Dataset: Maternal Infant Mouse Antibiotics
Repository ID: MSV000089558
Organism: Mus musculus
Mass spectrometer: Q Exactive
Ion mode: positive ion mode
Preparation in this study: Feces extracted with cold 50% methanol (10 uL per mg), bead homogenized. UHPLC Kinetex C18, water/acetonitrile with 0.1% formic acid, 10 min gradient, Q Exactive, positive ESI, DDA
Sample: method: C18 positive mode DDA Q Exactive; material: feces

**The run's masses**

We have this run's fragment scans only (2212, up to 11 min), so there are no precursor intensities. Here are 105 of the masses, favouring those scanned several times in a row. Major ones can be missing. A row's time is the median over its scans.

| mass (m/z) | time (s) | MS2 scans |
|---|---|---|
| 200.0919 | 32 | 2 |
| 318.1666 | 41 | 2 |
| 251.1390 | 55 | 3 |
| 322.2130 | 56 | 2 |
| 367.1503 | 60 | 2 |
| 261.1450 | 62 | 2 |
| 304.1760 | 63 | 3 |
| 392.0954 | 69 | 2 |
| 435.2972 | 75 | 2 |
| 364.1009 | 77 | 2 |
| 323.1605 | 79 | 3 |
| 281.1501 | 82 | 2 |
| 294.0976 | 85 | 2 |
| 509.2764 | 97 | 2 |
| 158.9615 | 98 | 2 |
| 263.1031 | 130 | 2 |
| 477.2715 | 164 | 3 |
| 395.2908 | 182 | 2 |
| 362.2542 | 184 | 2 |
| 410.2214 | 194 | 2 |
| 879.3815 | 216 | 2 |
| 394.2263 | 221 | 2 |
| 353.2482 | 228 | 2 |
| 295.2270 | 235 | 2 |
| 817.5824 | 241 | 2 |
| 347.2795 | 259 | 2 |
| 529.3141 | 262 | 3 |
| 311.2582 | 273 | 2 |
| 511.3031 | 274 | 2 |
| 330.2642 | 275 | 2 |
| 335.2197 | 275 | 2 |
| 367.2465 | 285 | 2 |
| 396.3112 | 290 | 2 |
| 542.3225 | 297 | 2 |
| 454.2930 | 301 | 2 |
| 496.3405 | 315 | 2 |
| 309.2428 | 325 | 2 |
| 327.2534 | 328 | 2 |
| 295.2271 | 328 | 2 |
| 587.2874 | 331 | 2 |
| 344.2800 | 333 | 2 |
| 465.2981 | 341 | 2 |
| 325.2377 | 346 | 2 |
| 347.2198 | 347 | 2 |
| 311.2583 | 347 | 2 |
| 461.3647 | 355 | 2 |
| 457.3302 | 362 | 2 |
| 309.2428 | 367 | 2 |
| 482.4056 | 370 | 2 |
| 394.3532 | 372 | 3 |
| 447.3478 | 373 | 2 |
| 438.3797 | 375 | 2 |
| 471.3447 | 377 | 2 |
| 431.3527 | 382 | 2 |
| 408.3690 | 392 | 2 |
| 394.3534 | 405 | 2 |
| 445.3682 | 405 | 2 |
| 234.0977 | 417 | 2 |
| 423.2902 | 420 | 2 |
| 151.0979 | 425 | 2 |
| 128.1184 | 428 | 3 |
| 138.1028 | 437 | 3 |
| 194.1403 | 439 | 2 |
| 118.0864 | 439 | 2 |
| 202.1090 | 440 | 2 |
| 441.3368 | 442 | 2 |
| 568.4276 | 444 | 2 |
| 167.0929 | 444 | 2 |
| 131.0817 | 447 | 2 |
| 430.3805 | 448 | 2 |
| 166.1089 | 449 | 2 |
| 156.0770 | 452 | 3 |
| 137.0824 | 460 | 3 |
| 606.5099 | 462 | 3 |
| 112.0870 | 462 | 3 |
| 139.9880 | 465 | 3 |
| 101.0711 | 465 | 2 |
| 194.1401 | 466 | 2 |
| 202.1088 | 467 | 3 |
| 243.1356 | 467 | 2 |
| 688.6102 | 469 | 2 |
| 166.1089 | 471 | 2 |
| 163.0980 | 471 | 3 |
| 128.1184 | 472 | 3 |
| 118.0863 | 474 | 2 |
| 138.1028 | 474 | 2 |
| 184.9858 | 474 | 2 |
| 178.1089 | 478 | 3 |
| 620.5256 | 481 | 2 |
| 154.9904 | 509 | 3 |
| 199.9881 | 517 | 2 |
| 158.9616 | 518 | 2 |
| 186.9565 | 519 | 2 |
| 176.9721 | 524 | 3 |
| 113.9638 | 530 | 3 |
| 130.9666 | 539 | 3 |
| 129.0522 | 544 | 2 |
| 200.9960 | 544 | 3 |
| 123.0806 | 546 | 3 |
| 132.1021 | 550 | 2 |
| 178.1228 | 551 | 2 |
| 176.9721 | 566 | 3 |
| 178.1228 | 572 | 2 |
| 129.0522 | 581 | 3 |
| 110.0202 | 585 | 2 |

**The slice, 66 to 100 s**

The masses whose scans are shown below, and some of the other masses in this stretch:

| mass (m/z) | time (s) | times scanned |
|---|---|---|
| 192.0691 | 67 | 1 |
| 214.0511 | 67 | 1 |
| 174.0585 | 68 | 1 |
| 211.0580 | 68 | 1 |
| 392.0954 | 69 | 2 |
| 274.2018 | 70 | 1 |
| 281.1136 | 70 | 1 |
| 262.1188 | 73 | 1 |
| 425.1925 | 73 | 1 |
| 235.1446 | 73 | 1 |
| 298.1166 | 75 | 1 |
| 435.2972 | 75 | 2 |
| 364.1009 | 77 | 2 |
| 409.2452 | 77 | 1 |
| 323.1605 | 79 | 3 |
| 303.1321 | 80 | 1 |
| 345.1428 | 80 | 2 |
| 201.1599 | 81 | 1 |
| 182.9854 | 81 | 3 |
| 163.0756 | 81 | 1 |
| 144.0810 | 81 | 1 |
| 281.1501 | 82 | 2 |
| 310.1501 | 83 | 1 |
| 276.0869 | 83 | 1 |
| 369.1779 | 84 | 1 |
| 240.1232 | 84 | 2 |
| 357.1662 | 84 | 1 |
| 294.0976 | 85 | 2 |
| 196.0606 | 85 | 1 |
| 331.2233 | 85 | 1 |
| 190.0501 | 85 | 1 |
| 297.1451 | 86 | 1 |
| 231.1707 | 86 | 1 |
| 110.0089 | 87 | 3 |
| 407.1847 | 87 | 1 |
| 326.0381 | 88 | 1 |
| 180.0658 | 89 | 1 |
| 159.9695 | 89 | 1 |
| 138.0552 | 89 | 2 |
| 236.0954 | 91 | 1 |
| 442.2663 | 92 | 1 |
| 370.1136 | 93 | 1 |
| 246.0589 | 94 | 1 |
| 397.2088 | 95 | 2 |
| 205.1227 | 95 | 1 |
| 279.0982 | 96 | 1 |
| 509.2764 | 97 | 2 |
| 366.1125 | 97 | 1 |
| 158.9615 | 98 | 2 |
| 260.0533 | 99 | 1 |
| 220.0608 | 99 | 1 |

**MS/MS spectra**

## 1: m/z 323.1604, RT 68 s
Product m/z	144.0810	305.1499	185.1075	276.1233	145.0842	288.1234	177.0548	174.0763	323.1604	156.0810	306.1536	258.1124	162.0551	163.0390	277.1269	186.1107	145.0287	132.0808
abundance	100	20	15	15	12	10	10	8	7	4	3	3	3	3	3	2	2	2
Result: Likely formula C16H22N2O5 ([M+H]+, ion C16H23N2O5+).
Candidates for C16H22N2O5 [M+H]+, with the chance of each:
OCC1OC(O)C(NCCc2c[nH]c3ccccc23)C(O)C1O (in silico): 7%
NCCc1cn(C2OC(CO)C(O)C(O)C2O)c2ccccc12: 6%
OCC1OC(NCCc2c[nH]c3ccccc23)C(O)C(O)C1O (in silico): 3%
none of these: 84%
Peaks:
m/z 144.0810 C10H10N+ (C6H13NO5 lost)
m/z 174.0763 C7H12NO4+ (C9H11NO lost)
m/z 177.0548 C10H9O3+ (C6H14N2O2 lost)
m/z 185.1075 C12H13N2+ (C4H10O5 lost)
m/z 276.1233 C15H18NO4+ (CH5NO lost)
m/z 288.1234 C16H18NO4+ (H2O + NH3 lost)
m/z 305.1499 C16H21N2O4+ (H2O lost)
m/z 323.1604 C16H23N2O5+ precursor

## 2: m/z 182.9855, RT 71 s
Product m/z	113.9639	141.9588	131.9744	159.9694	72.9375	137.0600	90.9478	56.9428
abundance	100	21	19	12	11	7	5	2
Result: Likely inorganic or metal-containing ion.

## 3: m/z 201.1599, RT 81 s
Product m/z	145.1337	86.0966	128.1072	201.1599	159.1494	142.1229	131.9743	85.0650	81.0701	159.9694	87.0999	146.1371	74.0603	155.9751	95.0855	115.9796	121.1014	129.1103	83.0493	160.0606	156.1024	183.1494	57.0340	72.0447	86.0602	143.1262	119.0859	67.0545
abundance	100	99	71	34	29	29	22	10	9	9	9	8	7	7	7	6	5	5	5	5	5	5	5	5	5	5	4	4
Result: C10H20N2O2, [M+H]+: O=C(C)NCCCCCNC(=O)CC or an isomer (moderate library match).
Peaks:
m/z 57.0340 C3H5O+ (C7H16N2O lost)
m/z 72.0447 C3H6NO+ (C7H15NO lost)
m/z 74.0603 C3H8NO+ (C7H13NO lost)
m/z 86.0602 C4H8NO+ (C6H13NO lost)
m/z 86.0966 C5H12N+ (C5H9NO2 lost)
m/z 128.1072 C7H14NO+ (C3H7NO lost)
m/z 142.1229 C8H16NO+ (C2H5NO lost)
m/z 145.1337 C7H17N2O+ (C3H4O lost)
m/z 159.1494 C8H19N2O+ (C2H2O lost)
m/z 183.1494 C10H19N2O+ (H2O lost)
m/z 201.1599 C10H21N2O2+ precursor

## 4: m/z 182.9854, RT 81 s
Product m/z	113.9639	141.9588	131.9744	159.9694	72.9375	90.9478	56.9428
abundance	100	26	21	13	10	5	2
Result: Likely inorganic or metal-containing ion.

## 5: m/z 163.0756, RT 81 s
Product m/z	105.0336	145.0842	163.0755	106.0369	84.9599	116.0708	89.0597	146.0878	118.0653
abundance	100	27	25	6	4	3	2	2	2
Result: Likely formula C10H10O2 ([M+H]+, ion C10H11O2+). A better scan would help confirm this.
Candidates, with the chance of each:
Allyl benzoate, C=CCOC(=O)c1ccccc1 as [M+H]+: 9%
Benzoylacetone, CC(=O)CC(=O)c1ccccc1 as [M+H]+: 6%
CC(C)C(=O)c1ccc(O)c(O)c1 as [M+H-H2O]+: 5%
none of these: 80%
Peaks:
m/z 105.0336 C7H5O+ (C3H6O lost)
m/z 163.0755 C10H11O2+ precursor

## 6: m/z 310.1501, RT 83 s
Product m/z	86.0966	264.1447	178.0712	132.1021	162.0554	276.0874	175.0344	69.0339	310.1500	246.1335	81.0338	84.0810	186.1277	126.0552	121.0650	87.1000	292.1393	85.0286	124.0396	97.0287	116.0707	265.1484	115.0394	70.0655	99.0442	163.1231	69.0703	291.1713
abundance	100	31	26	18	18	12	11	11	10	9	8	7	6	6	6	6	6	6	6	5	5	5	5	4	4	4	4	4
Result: Likely formula C12H23NO8 ([M+H]+, ion C12H24NO8+).
Candidates for C12H23NO8 [M+H]+, with the chance of each:
CCC(C)C(NC(=O)C(O)C(O)C(O)C(O)CO)C(=O)O (in silico): 16%
CC(C)CC(NC(=O)C(O)C(O)C(O)C(O)CO)C(=O)O: 12%
none of these: 72%
Peaks:
m/z 69.0339 C4H5O+
m/z 69.0703 C5H9+
m/z 70.0655 C4H8N+
m/z 81.0338 C5H5O+
m/z 84.0810 C5H10N+
m/z 85.0286 C4H5O2+
m/z 86.0966 C5H12N+
m/z 97.0287 C5H5O2+
m/z 99.0442 C5H7O2+
m/z 115.0394 C5H7O3+ (C7H17NO5 lost)
m/z 116.0707 C5H10NO2+ (C7H14O6 lost)
m/z 121.0650 C8H9O+
m/z 124.0396 C6H6NO2+
m/z 126.0552 C6H8NO2+
m/z 132.1021 C6H14NO2+ (C6H10O6 lost)
m/z 162.0554 C9H8NO2+
m/z 178.0712 C6H12NO5+ (C6H12O3 lost)
m/z 246.1335 C11H20NO5+ (CH2O2 + H2O lost)
m/z 264.1447 C11H22NO6+ (CH2O2 lost)
m/z 292.1393 C12H22NO7+ (H2O lost)
m/z 310.1500 C12H24NO8+ precursor

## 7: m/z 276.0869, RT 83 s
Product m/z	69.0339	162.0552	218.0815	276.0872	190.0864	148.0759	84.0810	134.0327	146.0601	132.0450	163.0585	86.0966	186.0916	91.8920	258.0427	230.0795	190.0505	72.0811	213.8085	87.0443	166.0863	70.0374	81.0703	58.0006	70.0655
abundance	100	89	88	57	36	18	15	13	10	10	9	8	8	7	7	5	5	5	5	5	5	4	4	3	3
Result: Composition C14H14NO5+; not identified further.
Peaks:
m/z 69.0339 C4H5O+
m/z 87.0443 C4H7O2+ (C10H7NO3 lost)
m/z 132.0450 C8H6NO+ (C6H8O4 lost)
m/z 146.0601 C9H8NO+ (C5H6O4 lost)
m/z 148.0759 C9H10NO+ (C5H4O4 lost)
m/z 162.0552 C9H8NO2+ (C5H6O3 lost)
m/z 186.0916 C12H12NO+ (C2H2O4 lost)
m/z 190.0505 C10H8NO3+ (C4H6O2 lost)
m/z 190.0864 C11H12NO2+ (C3H2O3 lost)
m/z 218.0815 C12H12NO3+ (C2H2O2 lost)
m/z 276.0872 C14H14NO5+ precursor

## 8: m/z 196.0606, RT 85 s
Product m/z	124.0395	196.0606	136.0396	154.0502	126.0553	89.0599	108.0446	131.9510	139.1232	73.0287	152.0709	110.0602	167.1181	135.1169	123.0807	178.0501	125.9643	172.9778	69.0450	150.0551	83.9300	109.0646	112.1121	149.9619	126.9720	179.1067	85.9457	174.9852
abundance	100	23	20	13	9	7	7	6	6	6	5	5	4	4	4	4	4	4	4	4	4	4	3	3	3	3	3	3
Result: Likely formula C9H9NO4 ([M+H]+, ion C9H10NO4+).
Peaks:
m/z 73.0287 C3H5O2+ (C6H5NO2 lost)
m/z 108.0446 C6H6NO+ (C3H4O3 lost)
m/z 110.0602 C6H8NO+ (C3H2O3 lost)
m/z 124.0395 C6H6NO2+ (C3H4O2 lost)
m/z 126.0553 C6H8NO2+ (C3H2O2 lost)
m/z 136.0396 C7H6NO2+ (C2H4O2 lost)
m/z 152.0709 C8H10NO2+ (CO2 lost)
m/z 154.0502 C7H8NO3+ (C2H2O lost)
m/z 178.0501 C9H8NO3+ (H2O lost)
m/z 196.0606 C9H10NO4+ precursor

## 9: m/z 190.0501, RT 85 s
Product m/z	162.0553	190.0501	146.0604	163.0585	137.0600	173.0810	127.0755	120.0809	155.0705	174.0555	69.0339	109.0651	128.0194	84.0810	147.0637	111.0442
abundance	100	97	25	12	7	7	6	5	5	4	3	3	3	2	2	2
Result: Likely formula C10H7NO3 ([M+H]+, ion C10H8NO3+). A better scan would help confirm this.
Peaks:
m/z 146.0604 C9H8NO+ (CO2 lost)
m/z 162.0553 C9H8NO2+ (CO lost)
m/z 190.0501 C10H8NO3+ precursor

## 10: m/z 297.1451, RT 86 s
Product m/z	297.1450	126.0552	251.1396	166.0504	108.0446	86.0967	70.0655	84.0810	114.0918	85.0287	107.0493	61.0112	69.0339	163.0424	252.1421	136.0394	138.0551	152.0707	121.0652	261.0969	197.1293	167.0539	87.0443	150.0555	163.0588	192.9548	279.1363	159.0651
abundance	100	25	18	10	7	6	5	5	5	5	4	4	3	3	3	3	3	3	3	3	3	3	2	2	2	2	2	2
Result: Likely formula C14H20N2O5 ([M+H]+, ion C14H21N2O5+).
Peaks:
m/z 69.0339 C4H5O+
m/z 70.0655 C4H8N+
m/z 84.0810 C5H10N+
m/z 85.0287 C4H5O2+
m/z 86.0967 C5H12N+
m/z 87.0443 C4H7O2+
m/z 107.0493 C7H7O+ (C7H14N2O4 lost)
m/z 108.0446 C6H6NO+ (C8H15NO4 lost)
m/z 114.0918 C6H12NO+ (C8H9NO4 lost)
m/z 121.0652 C8H9O+ (C6H12N2O4 lost)
m/z 126.0552 C6H8NO2+ (C8H13NO3 lost)
m/z 136.0394 C7H6NO2+ (C7H15NO3 lost)
m/z 138.0551 C7H8NO2+ (C7H13NO3 lost)
m/z 150.0555 C8H8NO2+ (C6H13NO3 lost)
m/z 152.0707 C8H10NO2+ (C6H11NO3 lost)
m/z 159.0651 C7H11O4+ (C7H10N2O lost)
m/z 166.0504 C8H8NO3+ (C6H13NO2 lost)
m/z 197.1293 C10H17N2O2+ (C4H4O3 lost)
m/z 251.1396 C13H19N2O3+ (CH2O2 lost)
m/z 297.1450 C14H21N2O5+ precursor

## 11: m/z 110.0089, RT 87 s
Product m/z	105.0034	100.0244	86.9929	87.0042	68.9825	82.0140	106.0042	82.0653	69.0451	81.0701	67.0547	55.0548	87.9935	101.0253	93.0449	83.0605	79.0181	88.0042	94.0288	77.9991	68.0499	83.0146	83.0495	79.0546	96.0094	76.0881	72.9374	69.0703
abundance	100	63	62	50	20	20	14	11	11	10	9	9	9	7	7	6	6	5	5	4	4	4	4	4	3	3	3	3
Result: Reads as magnesium adduct ion (MgC3H4NO2+).

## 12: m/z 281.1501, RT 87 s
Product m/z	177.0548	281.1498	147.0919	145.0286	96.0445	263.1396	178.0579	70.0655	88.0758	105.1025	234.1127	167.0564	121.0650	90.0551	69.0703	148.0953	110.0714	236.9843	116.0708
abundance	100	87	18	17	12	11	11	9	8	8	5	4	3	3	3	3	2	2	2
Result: Tentatively COc1cc(C=CC(=O)NCC(O)CCN)ccc1O or a related isomer (C14H20N2O4, [M+H]+).
Candidates for C14H20N2O4 [M+H]+, with the chance of each:
COc1cc(C=CC(=O)NCC(O)CCN)ccc1O: 37%
COc1cc(C=CC(O)=NCCC(O)CN)ccc1O: 10%
none of these: 53%
Peaks:
m/z 70.0655 C4H8N+
m/z 88.0758 C4H10NO+ (C10H11NO3 lost)
m/z 96.0445 C5H6NO+ (C9H15NO3 lost)
m/z 105.1025 C4H13N2O+ (C10H8O3 lost)
m/z 145.0286 C9H5O2+
m/z 147.0919 C9H11N2+ (C5H10O4 lost)
m/z 177.0548 C10H9O3+ (C4H12N2O lost)
m/z 234.1127 C13H16NO3+ (CH5NO lost)
m/z 263.1396 C14H19N2O3+ (H2O lost)
m/z 281.1498 C14H21N2O4+ precursor

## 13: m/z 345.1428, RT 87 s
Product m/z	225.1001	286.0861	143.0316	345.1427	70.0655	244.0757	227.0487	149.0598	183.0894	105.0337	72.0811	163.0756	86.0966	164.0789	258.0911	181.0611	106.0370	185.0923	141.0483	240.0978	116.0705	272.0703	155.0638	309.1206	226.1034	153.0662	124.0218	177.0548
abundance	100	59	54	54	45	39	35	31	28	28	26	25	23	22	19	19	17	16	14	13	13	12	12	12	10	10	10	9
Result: This mass peaks at the same time as that of scan 1, and the two masses fit one molecule, C16H22N2O5, as [M+H]+ there and [M+Na]+ here. That would make the ion C16H22N2NaO5+.
Peaks:
m/z 70.0655 C4H8N+
m/z 72.0811 C4H10N+
m/z 86.0966 C5H12N+
m/z 105.0337 C7H5O+
m/z 116.0705 C5H10NO2+
m/z 143.0316 C4H8NaO4+
m/z 149.0598 C9H9O2+ (C7H13N2NaO3 lost)
m/z 153.0662 C7H9N2O2+ (C9H13NaO3 lost)
m/z 163.0756 C10H11O2+ (C6H11N2NaO3 lost)
m/z 177.0548 C10H9O3+ (C6H13N2NaO2 lost)
m/z 181.0611 C8H9N2O3+ (C8H13NaO2 lost)
m/z 183.0894 C10H12N2Na+ (C6H10O5 lost)
m/z 185.0923 C8H13N2O3+ (C8H9NaO2 lost)
m/z 225.1001 C12H14N2NaO+ (C4H8O4 lost)
m/z 345.1427 C16H22N2NaO5+ precursor

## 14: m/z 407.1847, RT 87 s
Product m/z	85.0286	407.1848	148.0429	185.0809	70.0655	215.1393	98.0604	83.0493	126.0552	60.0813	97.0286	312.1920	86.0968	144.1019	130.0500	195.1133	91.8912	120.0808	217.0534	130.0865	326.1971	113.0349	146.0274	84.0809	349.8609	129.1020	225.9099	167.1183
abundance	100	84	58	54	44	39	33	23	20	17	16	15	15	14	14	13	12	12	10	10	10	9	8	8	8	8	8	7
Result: Ranked ion formulas (unconfirmed): C17H31N2O7S+, score 0.49. By mass alone: 167.1183 C9H15N2O+, 144.1019 C7H14NO2+, 130.0865 C6H12NO2+, 130.0500 C5H8NO3+, 129.1020 C6H13N2O+, 126.0552 C6H8NO2+, 120.0808 C8H10N+, 113.0349 C4H5N2O2+, 98.0604 C5H8NO+, 97.0286 C5H5O2+, 86.0968 C5H12N+, 85.0286 C4H5O2+, 84.0809 C5H10N+, 83.0493 C5H7O+, 70.0655 C4H8N+, 60.0813 C3H10N+.

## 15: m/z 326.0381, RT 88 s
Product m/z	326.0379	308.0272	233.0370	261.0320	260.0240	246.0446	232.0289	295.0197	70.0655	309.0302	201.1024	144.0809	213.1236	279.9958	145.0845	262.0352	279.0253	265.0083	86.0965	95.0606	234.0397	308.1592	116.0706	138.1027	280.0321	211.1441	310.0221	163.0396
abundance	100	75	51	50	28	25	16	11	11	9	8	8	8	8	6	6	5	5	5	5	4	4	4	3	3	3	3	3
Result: [M+H]+ of C11H11N5O3S2, probably Urothion, CSc1c(C(O)CO)sc2nc3nc(N)[nH]c(=O)c3nc12.
Candidates for C11H11N5O3S2 [M+H]+, with the chance of each:
Urothion, CSc1c(C(O)CO)sc2nc3nc(N)[nH]c(=O)c3nc12: 76%
none of these: 24%
Peaks:
m/z 70.0655 C4H8N+
m/z 95.0606 C5H7N2+
m/z 232.0289 C9H6N5OS+ (C2H6O2S lost)
m/z 233.0370 C9H7N5OS+•
m/z 246.0446 C10H8N5OS+ (CH4O2S lost)
m/z 260.0240 C10H6N5O2S+
m/z 261.0320 C10H7N5O2S+•
m/z 279.9958 C9H6N5O2S2+ (C2H6O lost)
m/z 280.0321 C10H10N5OS2+ (CH2O2 lost)
m/z 295.0197 C10H9N5O2S2+•
m/z 308.0272 C11H10N5O2S2+ (H2O lost)
m/z 326.0379 C11H12N5O3S2+ precursor

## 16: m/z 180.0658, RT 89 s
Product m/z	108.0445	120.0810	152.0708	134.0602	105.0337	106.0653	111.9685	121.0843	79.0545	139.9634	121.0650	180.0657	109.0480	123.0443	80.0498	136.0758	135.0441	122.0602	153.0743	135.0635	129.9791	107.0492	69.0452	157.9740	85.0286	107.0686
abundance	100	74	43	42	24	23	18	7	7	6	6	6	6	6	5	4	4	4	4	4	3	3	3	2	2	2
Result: Composition C9H10NO3+; not identified further.
Candidates, with the chance of each:
2-[2-formyl-5-(hydroxymethyl)pyrrol-1-yl]propanoic acid, CC(C(=O)O)n1c(C=O)ccc1CO as [M+H-H2O]+ (in silico): 12%
CC1C(=O)OCc2ccc(C=O)n21 as [M+H]+: 8%
none of these: 80%
Peaks:
m/z 79.0545 C6H7+ (C3H3NO3 lost)
m/z 80.0498 C5H6N+ (C4H4O3 lost)
m/z 105.0337 C7H5O+ (C2H5NO2 lost)
m/z 106.0653 C7H8N+ (C2H2O3 lost)
m/z 108.0445 C6H6NO+ (C3H4O2 lost)
m/z 121.0650 C8H9O+ (CHNO2 lost)
m/z 123.0443 C7H7O2+ (C2H3NO lost)
m/z 134.0602 C8H8NO+ (CH2O2 lost)
m/z 135.0441 C8H7O2+ (CH3NO lost)
m/z 136.0758 C8H10NO+ (CO2 lost)
m/z 152.0708 C8H10NO2+ (CO lost)
m/z 180.0657 C9H10NO3+ precursor

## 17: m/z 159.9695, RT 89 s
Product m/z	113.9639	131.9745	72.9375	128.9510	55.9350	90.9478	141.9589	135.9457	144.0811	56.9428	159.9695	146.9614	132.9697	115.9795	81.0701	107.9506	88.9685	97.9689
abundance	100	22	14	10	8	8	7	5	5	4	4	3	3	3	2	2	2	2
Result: Likely inorganic or metal-containing ion.

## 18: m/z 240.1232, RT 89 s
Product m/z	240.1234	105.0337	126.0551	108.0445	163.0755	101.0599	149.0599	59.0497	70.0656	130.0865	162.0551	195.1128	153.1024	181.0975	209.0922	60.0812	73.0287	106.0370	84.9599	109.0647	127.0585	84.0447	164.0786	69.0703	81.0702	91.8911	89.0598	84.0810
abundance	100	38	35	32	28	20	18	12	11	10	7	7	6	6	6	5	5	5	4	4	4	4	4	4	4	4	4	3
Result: Best ion formula, uncertain: C12H18NO4+.
Peaks:
m/z 59.0497 C3H7O+ (C9H11NO3 lost)
m/z 60.0812 C3H10N+ (C9H8O4 lost)
m/z 69.0703 C5H9+ (C7H9NO4 lost)
m/z 70.0656 C4H8N+ (C8H10O4 lost)
m/z 73.0287 C3H5O2+ (C9H13NO2 lost)
m/z 81.0702 C6H9+ (C6H9NO4 lost)
m/z 84.0447 C4H6NO+ (C8H12O3 lost)
m/z 84.0810 C5H10N+ (C7H8O4 lost)
m/z 89.0598 C4H9O2+ (C8H9NO2 lost)
m/z 101.0599 C5H9O2+ (C7H9NO2 lost)
m/z 105.0337 C7H5O+ (C5H13NO3 lost)
m/z 108.0445 C6H6NO+ (C6H12O3 lost)
m/z 109.0647 C7H9O+ (C5H9NO3 lost)
m/z 126.0551 C6H8NO2+ (C6H10O2 lost)
m/z 130.0865 C6H12NO2+ (C6H6O2 lost)
m/z 149.0599 C9H9O2+ (C3H9NO2 lost)
m/z 162.0551 C9H8NO2+
m/z 163.0755 C10H11O2+ (C2H7NO2 lost)
m/z 240.1234 C12H18NO4+ precursor

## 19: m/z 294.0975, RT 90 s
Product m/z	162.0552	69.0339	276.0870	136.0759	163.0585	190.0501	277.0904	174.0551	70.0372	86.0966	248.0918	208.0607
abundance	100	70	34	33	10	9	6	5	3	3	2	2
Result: Likely formula C14H15NO6 ([M+H]+, ion C14H16NO6+).
Peaks:
m/z 69.0339 C4H5O+
m/z 136.0759 C8H10NO+ (C6H6O5 lost)
m/z 162.0552 C9H8NO2+ (C5H8O4 lost)
m/z 174.0551 C10H8NO2+ (C4H8O4 lost)
m/z 190.0501 C10H8NO3+ (C4H8O3 lost)
m/z 276.0870 C14H14NO5+ (H2O lost)

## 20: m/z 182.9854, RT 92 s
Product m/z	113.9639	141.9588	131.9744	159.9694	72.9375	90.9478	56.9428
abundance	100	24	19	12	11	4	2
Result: Likely inorganic or metal-containing ion.

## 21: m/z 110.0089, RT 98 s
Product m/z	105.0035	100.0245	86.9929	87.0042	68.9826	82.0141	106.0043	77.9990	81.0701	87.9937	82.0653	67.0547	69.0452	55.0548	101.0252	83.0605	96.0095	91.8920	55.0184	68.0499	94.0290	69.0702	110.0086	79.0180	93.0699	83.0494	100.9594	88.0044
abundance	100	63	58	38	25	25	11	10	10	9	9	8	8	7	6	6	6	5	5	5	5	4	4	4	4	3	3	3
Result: Reads as magnesium adduct ion (MgC3H4NO2+).

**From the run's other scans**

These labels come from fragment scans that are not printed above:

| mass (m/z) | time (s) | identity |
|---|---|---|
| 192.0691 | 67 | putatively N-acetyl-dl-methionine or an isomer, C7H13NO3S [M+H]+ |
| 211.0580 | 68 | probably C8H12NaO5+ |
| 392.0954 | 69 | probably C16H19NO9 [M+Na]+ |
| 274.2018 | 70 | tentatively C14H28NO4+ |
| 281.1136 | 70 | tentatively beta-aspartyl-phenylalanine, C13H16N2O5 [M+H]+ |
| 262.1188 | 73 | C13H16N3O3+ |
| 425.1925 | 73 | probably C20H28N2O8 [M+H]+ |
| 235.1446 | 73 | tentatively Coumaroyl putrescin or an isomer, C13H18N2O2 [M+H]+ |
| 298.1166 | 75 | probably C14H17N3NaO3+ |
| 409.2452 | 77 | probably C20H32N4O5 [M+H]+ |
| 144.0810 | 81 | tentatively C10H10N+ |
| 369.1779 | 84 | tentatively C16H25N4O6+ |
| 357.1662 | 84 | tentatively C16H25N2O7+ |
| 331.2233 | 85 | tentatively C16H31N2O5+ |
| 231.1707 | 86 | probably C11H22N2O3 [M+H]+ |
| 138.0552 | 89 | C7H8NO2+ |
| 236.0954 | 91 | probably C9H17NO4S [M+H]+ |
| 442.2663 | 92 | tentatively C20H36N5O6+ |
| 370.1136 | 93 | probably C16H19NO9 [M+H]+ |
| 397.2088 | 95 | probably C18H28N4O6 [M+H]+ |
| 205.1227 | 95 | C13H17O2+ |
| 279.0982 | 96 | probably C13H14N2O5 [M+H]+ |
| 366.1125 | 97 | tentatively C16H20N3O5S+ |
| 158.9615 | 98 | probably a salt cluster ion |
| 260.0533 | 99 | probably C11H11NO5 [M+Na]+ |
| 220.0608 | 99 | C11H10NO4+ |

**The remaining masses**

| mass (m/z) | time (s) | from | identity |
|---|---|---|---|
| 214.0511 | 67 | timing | probably [M+Na]+ of the molecule that gives 192.0691 (putatively N-acetyl-dl-methionine or an isomer) |
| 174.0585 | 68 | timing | probably [M+H-H2O]+ of the molecule that gives 192.0691 (putatively N-acetyl-dl-methionine or an isomer) |
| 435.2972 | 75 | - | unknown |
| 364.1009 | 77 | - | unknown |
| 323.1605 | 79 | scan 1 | probably C16H22N2O5 [M+H]+ |
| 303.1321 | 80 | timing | probably [M+Na]+ of the molecule that gives 281.1501 (tentatively COc1cc(C=CC(=O)NCC(O)CCN)ccc1O or an isomer) |
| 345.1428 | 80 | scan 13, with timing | probably [M+Na]+ of the molecule that gives 323.1605 (C16H22N2O5) |
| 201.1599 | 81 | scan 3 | tentatively CCC(=O)NCCCCCNC(C)=O or an isomer, C10H20N2O2 [M+H]+ |
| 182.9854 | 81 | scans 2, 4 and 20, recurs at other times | probably an inorganic or metal-containing ion (perhaps background, or a peak's tail) |
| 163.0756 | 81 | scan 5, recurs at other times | probably C10H10O2 [M+H]+ (perhaps background, or a peak's tail) |
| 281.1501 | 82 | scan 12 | tentatively COc1cc(C=CC(=O)NCC(O)CCN)ccc1O or an isomer, C14H20N2O4 [M+H]+ |
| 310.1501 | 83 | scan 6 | probably C12H23NO8 [M+H]+ |
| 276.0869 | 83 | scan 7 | C14H14NO5+ |
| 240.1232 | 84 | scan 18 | tentatively C12H18NO4+ |
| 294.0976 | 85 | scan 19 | probably C14H15NO6 [M+H]+ |
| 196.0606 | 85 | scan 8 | probably C9H9NO4 [M+H]+ |
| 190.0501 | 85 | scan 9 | probably C10H7NO3 [M+H]+ |
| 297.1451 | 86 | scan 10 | probably C14H20N2O5 [M+H]+ |
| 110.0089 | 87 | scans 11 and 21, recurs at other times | probably a magnesium adduct ion (perhaps background, or a peak's tail) |
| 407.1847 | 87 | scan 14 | unknown |
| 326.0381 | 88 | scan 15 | likely Urothion, C11H11N5O3S2 [M+H]+ |
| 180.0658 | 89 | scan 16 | C9H10NO3+ |
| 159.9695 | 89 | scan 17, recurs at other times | probably an inorganic or metal-containing ion (perhaps background, or a peak's tail) |
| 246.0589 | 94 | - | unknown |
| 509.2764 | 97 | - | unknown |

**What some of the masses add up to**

- At 67 s, 3 masses probably come from one molecule, putatively N-acetyl-dl-methionine or an isomer (C7H13NO3S): 192.0691 [M+H]+, 214.0511 [M+Na]+ and 174.0585 [M+H-H2O]+.
- At 79 s, 2 masses probably come from one molecule, C16H22N2O5: 323.1605 [M+H]+ and 345.1428 [M+Na]+.
- At 82 s, 2 masses probably come from one molecule, tentatively COc1cc(C=CC(=O)NCC(O)CCN)ccc1O or an isomer (C14H20N2O4): 281.1501 [M+H]+ and 303.1321 [M+Na]+.